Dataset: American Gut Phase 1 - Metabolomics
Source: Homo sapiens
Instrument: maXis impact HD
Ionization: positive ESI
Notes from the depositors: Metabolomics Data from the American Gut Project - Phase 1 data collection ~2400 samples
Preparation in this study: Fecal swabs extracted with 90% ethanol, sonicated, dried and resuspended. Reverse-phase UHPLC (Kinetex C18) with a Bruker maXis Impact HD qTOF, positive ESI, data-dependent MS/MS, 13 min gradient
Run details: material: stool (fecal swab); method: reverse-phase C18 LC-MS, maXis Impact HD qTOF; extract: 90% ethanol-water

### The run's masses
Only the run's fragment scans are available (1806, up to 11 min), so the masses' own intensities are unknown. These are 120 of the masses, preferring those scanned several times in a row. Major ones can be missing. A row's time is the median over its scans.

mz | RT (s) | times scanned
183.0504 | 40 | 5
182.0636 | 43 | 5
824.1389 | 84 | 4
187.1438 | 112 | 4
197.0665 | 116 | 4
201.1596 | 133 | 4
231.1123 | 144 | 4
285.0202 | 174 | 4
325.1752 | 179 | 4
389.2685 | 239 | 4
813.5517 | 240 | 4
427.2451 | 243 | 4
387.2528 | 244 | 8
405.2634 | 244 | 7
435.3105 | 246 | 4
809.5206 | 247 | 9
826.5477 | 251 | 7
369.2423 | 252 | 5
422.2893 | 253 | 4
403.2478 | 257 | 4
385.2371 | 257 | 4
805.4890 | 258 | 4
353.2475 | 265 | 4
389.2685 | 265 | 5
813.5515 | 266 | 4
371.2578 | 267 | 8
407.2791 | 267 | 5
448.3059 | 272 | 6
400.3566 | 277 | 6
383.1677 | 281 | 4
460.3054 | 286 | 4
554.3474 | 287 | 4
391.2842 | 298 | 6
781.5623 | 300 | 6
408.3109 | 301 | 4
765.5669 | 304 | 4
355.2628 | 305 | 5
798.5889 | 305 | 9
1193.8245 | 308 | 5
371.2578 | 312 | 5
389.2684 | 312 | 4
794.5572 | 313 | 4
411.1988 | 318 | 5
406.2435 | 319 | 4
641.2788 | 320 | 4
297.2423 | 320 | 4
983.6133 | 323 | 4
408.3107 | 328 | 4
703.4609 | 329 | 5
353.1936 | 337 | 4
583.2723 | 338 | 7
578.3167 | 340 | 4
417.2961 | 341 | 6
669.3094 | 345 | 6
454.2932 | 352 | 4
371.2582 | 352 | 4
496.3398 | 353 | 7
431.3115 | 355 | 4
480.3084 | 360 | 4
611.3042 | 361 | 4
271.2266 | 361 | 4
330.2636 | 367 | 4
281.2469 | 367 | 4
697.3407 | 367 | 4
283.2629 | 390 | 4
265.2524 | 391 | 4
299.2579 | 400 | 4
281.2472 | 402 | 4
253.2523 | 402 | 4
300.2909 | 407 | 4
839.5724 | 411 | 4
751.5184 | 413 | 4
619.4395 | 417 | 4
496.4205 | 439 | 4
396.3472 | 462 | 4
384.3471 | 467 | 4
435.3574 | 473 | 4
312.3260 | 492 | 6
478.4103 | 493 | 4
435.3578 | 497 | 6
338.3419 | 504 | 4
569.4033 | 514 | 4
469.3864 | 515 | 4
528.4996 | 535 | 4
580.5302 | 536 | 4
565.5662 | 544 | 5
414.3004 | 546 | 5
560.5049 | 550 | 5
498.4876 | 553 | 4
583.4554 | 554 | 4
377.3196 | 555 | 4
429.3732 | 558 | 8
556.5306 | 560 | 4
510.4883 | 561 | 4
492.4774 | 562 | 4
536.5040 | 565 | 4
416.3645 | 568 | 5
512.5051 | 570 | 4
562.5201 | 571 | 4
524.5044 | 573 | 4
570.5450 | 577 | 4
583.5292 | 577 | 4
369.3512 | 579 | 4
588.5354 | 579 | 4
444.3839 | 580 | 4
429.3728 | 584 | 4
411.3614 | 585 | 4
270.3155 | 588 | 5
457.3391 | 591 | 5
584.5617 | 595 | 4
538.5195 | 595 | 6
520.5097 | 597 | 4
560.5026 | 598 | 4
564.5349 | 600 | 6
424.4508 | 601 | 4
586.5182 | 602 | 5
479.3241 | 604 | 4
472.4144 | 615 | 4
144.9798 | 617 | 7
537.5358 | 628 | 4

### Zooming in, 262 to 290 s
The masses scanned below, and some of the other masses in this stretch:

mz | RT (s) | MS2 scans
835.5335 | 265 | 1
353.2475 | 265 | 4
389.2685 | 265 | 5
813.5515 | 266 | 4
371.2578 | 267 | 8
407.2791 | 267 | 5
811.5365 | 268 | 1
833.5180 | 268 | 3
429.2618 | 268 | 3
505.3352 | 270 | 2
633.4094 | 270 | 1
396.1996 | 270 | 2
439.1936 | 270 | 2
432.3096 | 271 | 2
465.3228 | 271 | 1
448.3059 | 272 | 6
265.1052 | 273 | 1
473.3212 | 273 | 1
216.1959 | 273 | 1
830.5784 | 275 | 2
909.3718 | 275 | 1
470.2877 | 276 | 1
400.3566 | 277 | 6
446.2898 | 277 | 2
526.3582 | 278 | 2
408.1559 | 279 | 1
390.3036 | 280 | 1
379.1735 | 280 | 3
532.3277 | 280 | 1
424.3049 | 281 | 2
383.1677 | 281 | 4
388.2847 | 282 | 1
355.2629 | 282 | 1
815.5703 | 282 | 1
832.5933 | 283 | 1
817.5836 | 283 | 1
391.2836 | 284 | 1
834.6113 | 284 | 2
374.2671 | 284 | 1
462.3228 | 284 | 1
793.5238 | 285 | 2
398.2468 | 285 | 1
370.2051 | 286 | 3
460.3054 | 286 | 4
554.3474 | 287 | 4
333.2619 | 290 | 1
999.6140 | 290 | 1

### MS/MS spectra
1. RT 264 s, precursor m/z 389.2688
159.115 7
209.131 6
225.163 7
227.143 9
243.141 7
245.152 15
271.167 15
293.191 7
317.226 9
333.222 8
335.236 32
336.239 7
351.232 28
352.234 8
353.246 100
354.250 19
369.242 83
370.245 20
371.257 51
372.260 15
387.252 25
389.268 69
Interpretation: Ion formula C24H37O4+; adduct and structure open. Likely class: Steroids and steroid derivatives.
Peak formulas, by exact mass:
  209.131: C16H17+
  225.163: C17H21+ (C7H16O4 lost)
  227.143: C16H19O+ (C8H18O3 lost)
  245.152: C16H21O2+ (C8H16O2 lost)
  271.167: C18H23O2+ (C6H14O2 lost)
  317.226: C24H29+
  335.236: C24H31O+ (3 H2O lost)
  353.246: C24H33O2+ (2 H2O lost)
  371.257: C24H35O3+ (H2O lost)
  389.268: precursor

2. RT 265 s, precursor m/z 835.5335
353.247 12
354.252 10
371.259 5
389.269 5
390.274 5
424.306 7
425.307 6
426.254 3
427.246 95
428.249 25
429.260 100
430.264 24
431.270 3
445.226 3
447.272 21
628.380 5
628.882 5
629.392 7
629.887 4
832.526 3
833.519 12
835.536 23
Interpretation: Ion formula C48H76NaO10+; adduct and structure open. Likely class: Steroids and steroid derivatives.
Peak formulas, by exact mass:
  353.247: C24H33O2+
  425.307: C21H45O8+
  835.536: precursor

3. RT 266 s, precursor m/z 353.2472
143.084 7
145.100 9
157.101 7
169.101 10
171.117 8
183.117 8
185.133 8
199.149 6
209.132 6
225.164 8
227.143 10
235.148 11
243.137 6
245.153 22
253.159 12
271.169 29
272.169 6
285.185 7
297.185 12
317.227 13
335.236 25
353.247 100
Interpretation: Ion formula C24H33O2+; adduct and structure open. Likely class: Steroids and steroid derivatives. May be an in-source fragment.
Peak formulas, by exact mass:
  143.084: C11H11+
  145.100: C11H13+
  157.101: C12H13+ (C12H20O2 lost)
  169.101: C13H13+ (C11H20O2 lost)
  171.117: C13H15+ (C11H18O2 lost)
  183.117: C14H15+ (C10H18O2 lost)
  185.133: C14H17+ (C10H16O2 lost)
  209.132: C16H17+ (C8H16O2 lost)
  227.143: C16H19O+ (C8H14O lost)
  243.137: C16H19O2+ (C8H14 lost)
  245.153: C16H21O2+ (C8H12 lost)
  271.169: C18H23O2+ (C6H10 lost)
  285.185: C19H25O2+ (C5H8 lost)
  297.185: C20H25O2+ (C4H8 lost)
  335.236: C24H31O+ (H2O lost)
  353.247: precursor

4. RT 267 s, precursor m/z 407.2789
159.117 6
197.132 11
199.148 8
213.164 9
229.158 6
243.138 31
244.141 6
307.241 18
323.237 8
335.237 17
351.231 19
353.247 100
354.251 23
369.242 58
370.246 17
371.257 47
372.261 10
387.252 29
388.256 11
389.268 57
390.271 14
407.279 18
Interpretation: Ion formula C24H39O5+; adduct and structure open. Likely class: Steroids and steroid derivatives.
Peak formulas, by exact mass:
  159.117: C12H15+
  197.132: C15H17+
  213.164: C16H21+ (C8H18O5 lost)
  229.158: C16H21O+ (C8H18O4 lost)
  307.241: C23H31+
  335.237: C24H31O+
  353.247: C24H33O2+ (3 H2O lost)
  371.257: C24H35O3+ (2 H2O lost)
  389.268: C24H37O4+ (H2O lost)
  407.279: precursor

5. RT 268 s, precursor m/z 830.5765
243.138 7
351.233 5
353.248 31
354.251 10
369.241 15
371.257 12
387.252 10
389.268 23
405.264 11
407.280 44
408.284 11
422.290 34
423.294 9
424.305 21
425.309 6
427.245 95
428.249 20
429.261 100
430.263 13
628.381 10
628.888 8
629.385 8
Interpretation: Ion formula C48H80NO10+; adduct and structure open. Another ion of the same compound would help confirm this.
Peak formulas, by exact mass:
  369.241: C24H33O3+
  371.257: C24H35O3+
  387.252: C24H35O4+
  389.268: C24H37O4+
  405.264: C24H37O5+
  407.280: C27H37NO2+•
  422.290: C24H40NO5+
  424.305: C24H42NO5+
  427.245: C26H35O5+
  429.261: C26H37O5+
  628.381: C36H54NO8+

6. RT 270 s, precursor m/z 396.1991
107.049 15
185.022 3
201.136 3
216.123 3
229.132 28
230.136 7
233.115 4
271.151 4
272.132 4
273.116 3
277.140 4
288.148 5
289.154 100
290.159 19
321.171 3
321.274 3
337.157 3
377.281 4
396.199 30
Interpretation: Ion formula probably C18H31NNaO7+. Another ion of the same compound would help confirm this.

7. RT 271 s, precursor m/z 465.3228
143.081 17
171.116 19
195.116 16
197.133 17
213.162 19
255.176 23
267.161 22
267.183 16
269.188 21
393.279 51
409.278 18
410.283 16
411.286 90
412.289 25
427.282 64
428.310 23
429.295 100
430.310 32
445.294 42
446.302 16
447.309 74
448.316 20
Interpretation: Ion formula probably C27H45O6+. This scan alone may not settle the call.

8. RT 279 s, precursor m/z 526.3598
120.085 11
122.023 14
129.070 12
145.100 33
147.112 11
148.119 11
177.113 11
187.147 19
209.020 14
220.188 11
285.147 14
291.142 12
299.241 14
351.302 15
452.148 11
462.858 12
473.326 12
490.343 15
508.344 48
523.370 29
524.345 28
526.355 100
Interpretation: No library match. No confident formula. By mass alone: 147.112 C6H15N2O2+, 145.100 C11H13+, 129.070 C10H9+.

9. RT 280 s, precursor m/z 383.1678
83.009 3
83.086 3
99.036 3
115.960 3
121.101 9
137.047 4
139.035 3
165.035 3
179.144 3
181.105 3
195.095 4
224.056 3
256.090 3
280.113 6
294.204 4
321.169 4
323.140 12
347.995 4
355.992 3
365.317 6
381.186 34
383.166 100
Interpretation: Ion formula probably C17H28NaO8+. This scan alone may not settle the call.

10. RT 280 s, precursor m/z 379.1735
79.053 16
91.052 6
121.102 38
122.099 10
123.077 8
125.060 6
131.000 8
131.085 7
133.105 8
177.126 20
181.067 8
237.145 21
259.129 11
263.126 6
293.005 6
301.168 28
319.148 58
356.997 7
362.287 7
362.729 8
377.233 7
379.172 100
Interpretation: Ion formula probably C18H28NaO7+. This scan alone may not settle the call.

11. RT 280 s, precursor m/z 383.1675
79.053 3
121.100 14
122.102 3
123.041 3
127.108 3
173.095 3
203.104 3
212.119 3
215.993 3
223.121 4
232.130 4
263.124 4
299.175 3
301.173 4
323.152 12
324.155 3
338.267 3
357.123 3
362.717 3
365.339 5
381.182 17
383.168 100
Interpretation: Ion formula probably C17H28NaO8+. This scan alone may not settle the call.

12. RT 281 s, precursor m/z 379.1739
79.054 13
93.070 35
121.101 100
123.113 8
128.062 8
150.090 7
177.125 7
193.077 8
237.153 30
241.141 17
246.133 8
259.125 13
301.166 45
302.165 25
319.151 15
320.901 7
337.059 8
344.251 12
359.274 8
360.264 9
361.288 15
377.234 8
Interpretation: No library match. No confident formula. Losses from the precursor: C2H4O2 to 319.151. By mass alone: 121.101 C9H13+, 93.070 C7H9+, 79.054 C6H7+.

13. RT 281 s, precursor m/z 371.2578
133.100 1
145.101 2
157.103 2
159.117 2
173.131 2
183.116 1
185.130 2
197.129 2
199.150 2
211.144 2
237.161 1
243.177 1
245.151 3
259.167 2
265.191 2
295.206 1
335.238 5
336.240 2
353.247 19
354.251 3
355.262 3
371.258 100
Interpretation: Ion formula C24H35O3+; adduct and structure open. This scan alone may not settle the call.

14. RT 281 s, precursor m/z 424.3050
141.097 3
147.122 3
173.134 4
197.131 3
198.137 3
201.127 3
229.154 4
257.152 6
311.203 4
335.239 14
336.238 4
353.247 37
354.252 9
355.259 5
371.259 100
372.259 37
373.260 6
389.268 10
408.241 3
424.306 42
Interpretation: Ion formula C24H42NO5+; adduct and structure open. This scan alone may not settle the call.

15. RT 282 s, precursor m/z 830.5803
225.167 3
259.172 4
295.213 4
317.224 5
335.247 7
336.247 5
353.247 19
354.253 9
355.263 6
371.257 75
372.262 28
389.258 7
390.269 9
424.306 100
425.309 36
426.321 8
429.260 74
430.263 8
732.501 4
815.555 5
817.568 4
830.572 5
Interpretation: Ion formula probably C48H80NO10+. Another ion of the same compound would help confirm this.
Peak formulas, by exact mass:
  317.224: C24H29+
  353.247: C24H33O2+
  355.263: C24H35O2+
  371.257: C24H35O3+
  424.306: C24H42NO5+
  426.321: C24H44NO5+
  429.260: C26H37O5+
  830.572: precursor

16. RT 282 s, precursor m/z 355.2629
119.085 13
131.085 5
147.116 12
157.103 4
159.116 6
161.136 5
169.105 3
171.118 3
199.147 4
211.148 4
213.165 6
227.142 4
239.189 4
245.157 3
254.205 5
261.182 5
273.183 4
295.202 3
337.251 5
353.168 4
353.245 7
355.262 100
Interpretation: Ion formula C24H35O2+; adduct and structure open.

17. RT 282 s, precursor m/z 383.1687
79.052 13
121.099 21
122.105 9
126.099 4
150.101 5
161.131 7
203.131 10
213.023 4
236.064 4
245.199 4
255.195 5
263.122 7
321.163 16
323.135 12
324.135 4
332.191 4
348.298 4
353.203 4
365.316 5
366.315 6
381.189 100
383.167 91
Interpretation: Ion formula probably C17H28NaO8+. This scan alone may not settle the call.

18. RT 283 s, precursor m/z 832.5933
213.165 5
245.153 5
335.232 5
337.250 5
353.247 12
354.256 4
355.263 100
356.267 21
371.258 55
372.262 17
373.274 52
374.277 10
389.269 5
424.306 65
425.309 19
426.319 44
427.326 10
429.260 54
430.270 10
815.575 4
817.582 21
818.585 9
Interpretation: Ion formula probably C48H82NO10+.
Peak formulas, by exact mass:
  245.153: C16H21O2+
  337.250: C24H33O+
  353.247: C24H33O2+
  355.263: C24H35O2+
  371.258: C24H35O3+
  373.274: C24H37O3+
  389.269: C24H37O4+
  426.319: C24H44NO5+
  429.260: C26H37O5+
  430.270: C26H38O5+•

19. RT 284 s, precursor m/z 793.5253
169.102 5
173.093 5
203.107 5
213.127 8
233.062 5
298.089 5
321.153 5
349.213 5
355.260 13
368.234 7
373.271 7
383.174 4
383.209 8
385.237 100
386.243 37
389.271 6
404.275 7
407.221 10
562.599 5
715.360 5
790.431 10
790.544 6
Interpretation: Ion formula probably C48H73O9+.
Chance of each structure for C48H72O9 [M+H]+:
  0.15 CC(CCC(=O)OC1CCC2(C)C(C1)CC(O)C1C2CC(O)C2(C)C(C(C)CCC(=O)O)CCC12)C1CCC2C3C(=O)CC4CC(=O)CCC4(C)C3CC(=O)C12C
  0.85 other
Peak formulas, by exact mass:
  213.127: C15H17O+
  321.153: C14H25O8+
  373.271: C24H37O3+
  385.237: C24H33O4+
  407.221: C26H31O4+

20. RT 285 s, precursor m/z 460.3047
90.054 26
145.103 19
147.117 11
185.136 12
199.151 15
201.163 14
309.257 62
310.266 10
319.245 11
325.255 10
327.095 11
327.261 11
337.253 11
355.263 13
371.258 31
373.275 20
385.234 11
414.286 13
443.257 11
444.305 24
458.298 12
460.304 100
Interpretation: Ion formula probably C27H42NO5+.

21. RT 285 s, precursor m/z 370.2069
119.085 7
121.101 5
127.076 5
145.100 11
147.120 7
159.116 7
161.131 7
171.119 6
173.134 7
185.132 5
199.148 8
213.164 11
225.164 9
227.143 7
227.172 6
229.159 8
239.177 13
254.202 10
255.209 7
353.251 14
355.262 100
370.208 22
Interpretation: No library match. No confident formula. By mass alone: 161.131 C12H17+, 159.116 C12H15+, 145.100 C11H13+, 121.101 C9H13+, 119.085 C9H11+.

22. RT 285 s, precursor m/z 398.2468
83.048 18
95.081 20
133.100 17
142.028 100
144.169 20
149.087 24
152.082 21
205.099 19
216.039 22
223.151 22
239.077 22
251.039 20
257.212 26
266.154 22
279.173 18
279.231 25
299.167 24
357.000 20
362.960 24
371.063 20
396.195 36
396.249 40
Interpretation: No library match. No confident formula. By mass alone: 133.100 C10H13+.

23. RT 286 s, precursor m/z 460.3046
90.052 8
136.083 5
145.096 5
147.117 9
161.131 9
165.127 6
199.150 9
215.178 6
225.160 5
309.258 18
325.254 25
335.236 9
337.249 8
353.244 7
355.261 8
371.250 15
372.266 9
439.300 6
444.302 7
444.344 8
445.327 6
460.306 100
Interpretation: Ion formula probably C27H42NO5+.

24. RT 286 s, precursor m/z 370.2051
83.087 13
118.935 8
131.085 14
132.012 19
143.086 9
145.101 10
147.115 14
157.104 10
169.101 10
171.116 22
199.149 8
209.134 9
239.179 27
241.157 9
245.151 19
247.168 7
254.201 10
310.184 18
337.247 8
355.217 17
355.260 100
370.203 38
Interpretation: Ion formula probably C19H32NO4S+. This scan alone may not settle the call.

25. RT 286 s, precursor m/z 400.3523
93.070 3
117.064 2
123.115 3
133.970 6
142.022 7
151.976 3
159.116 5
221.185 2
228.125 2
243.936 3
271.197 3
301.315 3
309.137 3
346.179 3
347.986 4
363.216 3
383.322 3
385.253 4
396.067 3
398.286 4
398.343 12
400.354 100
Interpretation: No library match. No confident formula. By mass alone: 159.116 C12H15+, 93.070 C7H9+.

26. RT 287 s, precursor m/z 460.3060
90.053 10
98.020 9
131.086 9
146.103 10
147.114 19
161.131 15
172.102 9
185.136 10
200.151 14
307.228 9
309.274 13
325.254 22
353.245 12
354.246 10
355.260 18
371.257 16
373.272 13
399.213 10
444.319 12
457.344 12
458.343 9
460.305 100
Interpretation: Ion formula probably C27H42NO5+.

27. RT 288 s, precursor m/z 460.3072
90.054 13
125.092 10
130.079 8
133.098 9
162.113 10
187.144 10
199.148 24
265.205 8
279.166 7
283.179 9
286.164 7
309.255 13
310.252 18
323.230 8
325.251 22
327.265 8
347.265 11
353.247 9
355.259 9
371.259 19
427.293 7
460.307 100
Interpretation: Ion formula probably C27H42NO5+. This scan alone may not settle the call.

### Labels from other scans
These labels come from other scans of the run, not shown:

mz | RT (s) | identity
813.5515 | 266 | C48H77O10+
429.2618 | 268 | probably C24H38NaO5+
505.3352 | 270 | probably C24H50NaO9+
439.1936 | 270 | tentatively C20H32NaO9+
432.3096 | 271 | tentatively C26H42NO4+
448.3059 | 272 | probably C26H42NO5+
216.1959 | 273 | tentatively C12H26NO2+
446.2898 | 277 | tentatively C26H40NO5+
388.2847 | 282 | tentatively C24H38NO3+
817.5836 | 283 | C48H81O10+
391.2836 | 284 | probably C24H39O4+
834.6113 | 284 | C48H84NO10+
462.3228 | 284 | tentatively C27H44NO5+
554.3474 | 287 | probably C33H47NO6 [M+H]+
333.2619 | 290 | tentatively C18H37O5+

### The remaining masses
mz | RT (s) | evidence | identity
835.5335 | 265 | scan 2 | C48H76NaO10+
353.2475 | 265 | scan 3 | C24H33O2+
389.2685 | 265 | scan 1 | C24H37O4+
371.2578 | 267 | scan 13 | probably C24H35O3+
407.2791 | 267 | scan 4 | C24H39O5+
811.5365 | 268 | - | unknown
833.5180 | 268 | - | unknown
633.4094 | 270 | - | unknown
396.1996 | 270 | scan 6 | tentatively C18H31NNaO7+
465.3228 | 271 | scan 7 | tentatively C27H45O6+
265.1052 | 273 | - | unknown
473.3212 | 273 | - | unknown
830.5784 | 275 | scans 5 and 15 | probably C48H80NO10+
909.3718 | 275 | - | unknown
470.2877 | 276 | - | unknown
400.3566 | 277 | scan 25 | unknown
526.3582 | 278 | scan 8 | unknown
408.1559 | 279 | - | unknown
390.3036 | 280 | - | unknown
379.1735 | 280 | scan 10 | tentatively C18H28NaO7+
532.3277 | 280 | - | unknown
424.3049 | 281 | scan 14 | probably C24H42NO5+
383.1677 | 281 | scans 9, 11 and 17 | tentatively C17H28NaO8+
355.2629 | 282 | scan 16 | probably C24H35O2+
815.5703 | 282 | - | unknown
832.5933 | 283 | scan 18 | tentatively C48H82NO10+
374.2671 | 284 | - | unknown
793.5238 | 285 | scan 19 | tentatively C48H73O9+
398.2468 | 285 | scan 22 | unknown
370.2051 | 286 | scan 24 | tentatively C19H32NO4S+
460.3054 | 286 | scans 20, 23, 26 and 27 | tentatively C27H42NO5+
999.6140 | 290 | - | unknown